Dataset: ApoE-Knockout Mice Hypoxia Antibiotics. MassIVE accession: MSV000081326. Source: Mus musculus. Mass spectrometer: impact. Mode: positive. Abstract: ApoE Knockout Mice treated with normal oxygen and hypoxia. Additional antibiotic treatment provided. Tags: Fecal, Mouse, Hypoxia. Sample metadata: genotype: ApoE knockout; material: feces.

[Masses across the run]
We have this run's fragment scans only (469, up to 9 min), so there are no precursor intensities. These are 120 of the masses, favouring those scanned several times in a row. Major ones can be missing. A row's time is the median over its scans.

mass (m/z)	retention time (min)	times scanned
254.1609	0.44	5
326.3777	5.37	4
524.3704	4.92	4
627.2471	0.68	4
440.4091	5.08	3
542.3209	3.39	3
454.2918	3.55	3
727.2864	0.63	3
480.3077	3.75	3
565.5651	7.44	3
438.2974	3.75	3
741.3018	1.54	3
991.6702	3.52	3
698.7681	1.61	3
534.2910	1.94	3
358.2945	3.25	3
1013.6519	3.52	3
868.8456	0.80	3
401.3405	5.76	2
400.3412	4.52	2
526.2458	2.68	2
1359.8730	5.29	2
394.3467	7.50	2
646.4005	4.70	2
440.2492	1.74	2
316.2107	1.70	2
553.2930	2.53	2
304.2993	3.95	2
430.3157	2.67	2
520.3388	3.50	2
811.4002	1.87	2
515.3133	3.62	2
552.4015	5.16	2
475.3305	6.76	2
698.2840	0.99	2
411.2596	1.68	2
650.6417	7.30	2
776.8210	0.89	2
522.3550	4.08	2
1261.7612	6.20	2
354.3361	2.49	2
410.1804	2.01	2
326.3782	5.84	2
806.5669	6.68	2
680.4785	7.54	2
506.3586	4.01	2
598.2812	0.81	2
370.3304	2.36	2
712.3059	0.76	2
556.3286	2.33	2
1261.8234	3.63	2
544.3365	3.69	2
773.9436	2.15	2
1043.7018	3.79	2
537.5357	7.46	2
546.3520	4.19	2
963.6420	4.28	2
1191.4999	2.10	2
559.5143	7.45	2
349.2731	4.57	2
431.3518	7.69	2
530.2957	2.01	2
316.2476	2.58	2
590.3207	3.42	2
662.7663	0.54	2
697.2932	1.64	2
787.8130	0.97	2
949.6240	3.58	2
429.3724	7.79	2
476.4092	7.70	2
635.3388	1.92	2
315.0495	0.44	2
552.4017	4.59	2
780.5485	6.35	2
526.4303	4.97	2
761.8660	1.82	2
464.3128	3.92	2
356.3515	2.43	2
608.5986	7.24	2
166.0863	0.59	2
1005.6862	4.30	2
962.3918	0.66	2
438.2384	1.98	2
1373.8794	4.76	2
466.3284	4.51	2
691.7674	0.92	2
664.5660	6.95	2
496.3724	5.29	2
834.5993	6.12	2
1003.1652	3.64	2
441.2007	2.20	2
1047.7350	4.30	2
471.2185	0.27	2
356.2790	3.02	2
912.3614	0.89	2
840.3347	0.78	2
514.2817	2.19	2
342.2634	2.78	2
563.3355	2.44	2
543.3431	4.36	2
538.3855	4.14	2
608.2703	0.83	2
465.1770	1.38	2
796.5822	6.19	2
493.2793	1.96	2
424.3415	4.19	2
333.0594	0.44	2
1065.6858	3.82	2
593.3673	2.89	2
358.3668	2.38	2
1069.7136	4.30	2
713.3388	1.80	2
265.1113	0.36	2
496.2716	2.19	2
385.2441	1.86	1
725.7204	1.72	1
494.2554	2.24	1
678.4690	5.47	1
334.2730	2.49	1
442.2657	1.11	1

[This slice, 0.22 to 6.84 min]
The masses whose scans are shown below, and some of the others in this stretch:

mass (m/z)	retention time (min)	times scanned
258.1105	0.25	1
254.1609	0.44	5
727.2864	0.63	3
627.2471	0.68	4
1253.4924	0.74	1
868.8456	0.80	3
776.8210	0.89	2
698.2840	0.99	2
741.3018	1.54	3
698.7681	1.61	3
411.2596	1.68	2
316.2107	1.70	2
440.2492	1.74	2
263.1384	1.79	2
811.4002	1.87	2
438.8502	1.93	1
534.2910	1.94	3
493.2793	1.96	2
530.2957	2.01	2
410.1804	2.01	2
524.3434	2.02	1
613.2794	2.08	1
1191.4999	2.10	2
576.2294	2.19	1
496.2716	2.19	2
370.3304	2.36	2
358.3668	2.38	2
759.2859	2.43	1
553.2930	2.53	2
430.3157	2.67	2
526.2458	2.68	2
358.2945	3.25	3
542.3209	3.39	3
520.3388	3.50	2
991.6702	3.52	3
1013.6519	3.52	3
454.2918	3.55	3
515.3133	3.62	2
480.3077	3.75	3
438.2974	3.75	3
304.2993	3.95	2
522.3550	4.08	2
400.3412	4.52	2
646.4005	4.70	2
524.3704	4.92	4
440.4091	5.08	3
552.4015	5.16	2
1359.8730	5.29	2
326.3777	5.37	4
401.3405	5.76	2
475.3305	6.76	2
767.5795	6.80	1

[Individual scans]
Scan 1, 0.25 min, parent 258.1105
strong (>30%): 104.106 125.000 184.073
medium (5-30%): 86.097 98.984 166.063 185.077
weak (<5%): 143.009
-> Assigned product ions: 184.073 C5H15NO4P+, 125.000 C2H6O4P+, 104.106 C5H14NO+. Ion formula C8H21NO6P+; adduct and structure open. Class: Glycerophospholipids.

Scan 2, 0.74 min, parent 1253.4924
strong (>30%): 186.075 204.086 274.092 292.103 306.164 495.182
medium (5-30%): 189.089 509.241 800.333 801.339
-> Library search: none. No formula scored well.

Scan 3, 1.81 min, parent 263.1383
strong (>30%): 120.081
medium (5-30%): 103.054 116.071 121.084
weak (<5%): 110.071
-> Fragments: 120.081 C8H10N+, 116.071 C5H10NO2+, 103.054 C8H7+. C14H19N2O3+; most likely C14H18N2O3 as [M+H]+. No structure assigned. Class: Carboxylic acids and derivatives.

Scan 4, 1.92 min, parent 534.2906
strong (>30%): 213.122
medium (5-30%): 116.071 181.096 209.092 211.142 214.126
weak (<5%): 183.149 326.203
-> C26H40N5O7+; most likely C26H39N5O7 as [M+H]+. No structure assigned.

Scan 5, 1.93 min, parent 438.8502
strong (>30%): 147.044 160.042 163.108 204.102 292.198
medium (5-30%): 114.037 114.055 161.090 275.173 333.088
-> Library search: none. No formula scored well. Small ions: 163.108 C6H15N2O3+, 114.055 C5H8NO2+.

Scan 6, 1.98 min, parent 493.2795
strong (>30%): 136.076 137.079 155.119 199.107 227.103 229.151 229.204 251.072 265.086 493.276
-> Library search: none. No formula scored well.

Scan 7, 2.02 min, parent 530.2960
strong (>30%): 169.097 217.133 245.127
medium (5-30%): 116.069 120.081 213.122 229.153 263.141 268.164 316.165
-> C27H40N5O6+; most likely C27H39N5O6 as [M+H]+. No structure assigned. Class: Polypeptides.
Structure candidates for C27H39N5O6 [M+H]+, most likely first: CC(NC(=O)C(N)C(C)C)C(=O)N1CCCC1C(=O)NC(Cc1ccccc1)C(=O)N1CCCC1C(=O)O 0.44; CC(NC(=O)C1CCCN1C(=O)C(N)Cc1ccccc1)C(=O)NC(C(=O)N1CCCC1C(=O)O)C(C)C (in silico) 0.04; not listed 0.52

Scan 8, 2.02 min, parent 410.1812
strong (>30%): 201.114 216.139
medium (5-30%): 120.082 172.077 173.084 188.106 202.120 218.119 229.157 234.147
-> Tentative composition C20H28NO8+. This scan alone may not settle the call.
Structure candidates for C20H27NO8 [M+H]+, most likely first: CC(C)CCC1=CC2C(=NC(CO)=C2OC(=O)C2OC(O)(CO)C(O)C2O)C=C1 0.11; CC(C)CCc1ccc2[nH]c(CO)c(OC(=O)C3OC(O)(CO)C(O)C3O)c2c1 0.10; not listed 0.79

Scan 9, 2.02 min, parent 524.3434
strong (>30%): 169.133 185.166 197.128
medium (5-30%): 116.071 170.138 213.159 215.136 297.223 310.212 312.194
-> C26H46N5O6+; most likely C26H45N5O6 as [M+H]+. No structure assigned.
Structure candidates for C26H45N5O6 [M+H]+, most likely first: CC(C)CC(NC(=O)C(N)C(C)C)C(=O)N1CCCC1C(=O)NC(C(=O)N1CCCC1C(=O)O)C(C)C 0.15; not listed 0.85

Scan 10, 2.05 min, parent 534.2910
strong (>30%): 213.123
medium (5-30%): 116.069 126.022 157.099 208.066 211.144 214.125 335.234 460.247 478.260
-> Fragment formulas: 213.123 C10H17N2O3+, 211.144 C11H19N2O2+. C26H40N5O7+; most likely C26H39N5O7 as [M+H]+. No structure assigned.
Structure candidates for C26H39N5O7 [M+H]+, most likely first: CC(C)CC(NC(=O)C1CCCN1C(=O)C1CCC(=O)N1)C(=O)N1CCCC1C(=O)N1CCCC1C(=O)O (in silico) 0.07; CCC(C)C(NC(=O)C1CCCN1C(=O)C1CCC(=O)N1)C(=O)N1CCCC1C(=O)N1CCCC1C(=O)O (in silico) 0.05; not listed 0.88

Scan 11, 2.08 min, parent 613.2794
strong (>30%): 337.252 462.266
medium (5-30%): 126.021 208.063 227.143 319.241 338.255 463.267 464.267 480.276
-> [M+NH4]+ of C26H45NO10S2; a weak lead is 3-Sulfocholyltaurine, CC(CCC(=O)NCCS(=O)(=O)O)C1CCC2C3C(O)CC4CC(OS(=O)(=O)O)CCC4(C)C3CC(O)C12C or something close to it. Class: Steroids and steroid derivatives.
Structure candidates for C26H45NO10S2 [M+NH4]+, most likely first: 3-Sulfocholyltaurine, CC(CCC(=O)NCCS(=O)(=O)O)C1CCC2C3C(O)CC4CC(OS(=O)(=O)O)CCC4(C)C3CC(O)C12C 0.28; CC(CCC(=O)NCCS(=O)(=O)O)C1CCC2C3C(OS(=O)(=O)O)CC4CC(O)CCC4(C)C3CC(O)C12C 0.14; CC(CCC(=O)NCCS(=O)(=O)O)C1CCC2C3C(O)CC4CC(O)CCC4(C)C3CC(OS(=O)(=O)O)C12C (in silico) 0.03; not listed 0.55

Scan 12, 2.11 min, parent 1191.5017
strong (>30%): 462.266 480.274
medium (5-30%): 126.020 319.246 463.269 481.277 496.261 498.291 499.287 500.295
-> Appears at about the same time as scan 11, and the two masses fit one molecule, C26H45NO10S2, as [M+NH4]+ there and [2M+H]+ here. Going by this scan only: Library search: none. No formula scored well.

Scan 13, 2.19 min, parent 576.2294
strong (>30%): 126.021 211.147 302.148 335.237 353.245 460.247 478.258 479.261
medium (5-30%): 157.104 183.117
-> Ion formula C26H42NO9S2+; adduct and structure open. Class: Steroids and steroid derivatives.

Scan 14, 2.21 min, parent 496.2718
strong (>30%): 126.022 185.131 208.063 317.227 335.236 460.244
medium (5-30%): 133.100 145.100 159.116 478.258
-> Fragment formulas: 335.236 C24H31O+, 317.227 C24H29+, 208.063 C7H14NO4S+, 185.131 C14H17+, 159.116 C12H15+, 126.022 C2H8NO3S+. Likely CC(CCC(=O)NCCS(=O)(=O)O)C1CCC2C3C(O)CC4CC(=O)CCC4(C)C3CC(O)C12C or a close isomer (C26H43NO7S, [M+H-H2O]+). Class: Steroids and steroid derivatives.
Structure candidates, most likely first: CC(CCC(=O)NCCS(=O)(=O)O)C1CCC2C3C(O)CC4CC(=O)CCC4(C)C3CC(O)C12C as [M+H-H2O]+ 0.19; CC(CCC(=O)NCCS(=O)(=O)O)C1CCC2C3CCC4CC(=O)CCC4(C)C3=CC(O)C12C as [M+H]+ (in silico) 0.11; not listed 0.70

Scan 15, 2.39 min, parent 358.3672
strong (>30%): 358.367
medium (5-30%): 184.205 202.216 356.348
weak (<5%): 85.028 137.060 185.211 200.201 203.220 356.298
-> Fragments: 202.216 C12H28NO+, 200.201 C12H26NO+, 184.205 C12H26N+. Tentative composition C22H48NO2+.

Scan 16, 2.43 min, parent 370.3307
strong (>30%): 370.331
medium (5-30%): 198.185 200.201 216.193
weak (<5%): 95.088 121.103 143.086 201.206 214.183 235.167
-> Assigned ions: 200.201 C12H26NO+, 198.185 C12H24NO+. Ion formula C22H44NO3+; adduct and structure open.

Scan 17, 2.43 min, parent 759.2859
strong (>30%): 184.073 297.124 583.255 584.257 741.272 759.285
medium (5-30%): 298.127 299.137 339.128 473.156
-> C44H36FN8O4+ fits the precursor's mass; [M+H]+ of C44H35FN8O4. Structure not assigned.

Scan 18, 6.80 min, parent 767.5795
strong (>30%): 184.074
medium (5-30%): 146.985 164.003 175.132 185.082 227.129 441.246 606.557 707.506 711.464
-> Tentative composition C44H81NO7P+. What was isolated is the M+1 isotope of that ion.

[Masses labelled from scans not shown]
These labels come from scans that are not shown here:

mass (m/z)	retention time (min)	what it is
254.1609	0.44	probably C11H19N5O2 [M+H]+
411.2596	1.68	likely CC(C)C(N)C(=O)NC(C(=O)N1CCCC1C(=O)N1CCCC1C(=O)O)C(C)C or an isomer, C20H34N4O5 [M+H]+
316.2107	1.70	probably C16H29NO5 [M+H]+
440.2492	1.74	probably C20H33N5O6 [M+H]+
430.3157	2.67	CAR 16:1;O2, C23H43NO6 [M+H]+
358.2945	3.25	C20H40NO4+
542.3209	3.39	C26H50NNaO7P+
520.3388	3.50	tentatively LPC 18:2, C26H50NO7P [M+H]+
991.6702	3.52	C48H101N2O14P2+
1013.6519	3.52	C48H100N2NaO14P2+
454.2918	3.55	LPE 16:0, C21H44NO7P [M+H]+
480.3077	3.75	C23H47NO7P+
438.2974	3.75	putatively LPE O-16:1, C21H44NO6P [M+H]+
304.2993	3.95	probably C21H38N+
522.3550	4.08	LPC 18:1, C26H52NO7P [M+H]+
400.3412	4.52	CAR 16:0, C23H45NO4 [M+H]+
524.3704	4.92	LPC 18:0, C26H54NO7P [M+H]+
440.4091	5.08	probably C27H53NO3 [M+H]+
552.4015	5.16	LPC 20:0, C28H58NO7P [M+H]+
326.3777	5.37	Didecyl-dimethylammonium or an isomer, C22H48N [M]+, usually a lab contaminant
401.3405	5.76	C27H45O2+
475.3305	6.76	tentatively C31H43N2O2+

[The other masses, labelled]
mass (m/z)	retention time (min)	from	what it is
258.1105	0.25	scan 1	C8H21NO6P+
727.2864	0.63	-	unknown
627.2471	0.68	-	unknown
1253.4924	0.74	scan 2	unknown
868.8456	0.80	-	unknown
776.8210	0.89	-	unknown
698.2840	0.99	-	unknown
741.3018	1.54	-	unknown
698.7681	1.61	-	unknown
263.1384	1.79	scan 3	probably C14H18N2O3 [M+H]+
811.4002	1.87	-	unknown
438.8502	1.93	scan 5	unknown
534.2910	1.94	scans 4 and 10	probably C26H39N5O7 [M+H]+
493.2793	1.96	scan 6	unknown
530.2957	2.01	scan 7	probably C27H39N5O6 [M+H]+
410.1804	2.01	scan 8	tentatively C20H28NO8+
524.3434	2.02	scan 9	probably C26H45N5O6 [M+H]+
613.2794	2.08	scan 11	tentatively 3-Sulfocholyltaurine or an isomer, C26H45NO10S2 [M+NH4]+
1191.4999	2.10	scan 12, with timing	probably [2M+H]+ of the molecule that gives 613.2794 (tentatively 3-Sulfocholyltaurine or an isomer)
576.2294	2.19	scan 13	C26H42NO9S2+
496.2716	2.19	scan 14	likely CC(CCC(=O)NCCS(=O)(=O)O)C1CCC2C3C(O)CC4CC(=O)CCC4(C)C3CC(O)C12C or an isomer, C26H43NO7S [M+H-H2O]+
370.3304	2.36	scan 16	probably C22H44NO3+
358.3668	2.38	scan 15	tentatively C22H48NO2+
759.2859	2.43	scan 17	probably C44H35FN8O4 [M+H]+
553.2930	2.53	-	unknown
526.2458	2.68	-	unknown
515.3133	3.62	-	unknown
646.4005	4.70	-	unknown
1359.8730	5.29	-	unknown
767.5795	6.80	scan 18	perhaps an isotope peak of C44H81NO7P+

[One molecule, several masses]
- At 2.08 min, 2 masses probably come from one molecule, tentatively 3-Sulfocholyltaurine or an isomer (C26H45NO10S2): 613.2794 [M+NH4]+ and 1191.4999 [2M+H]+.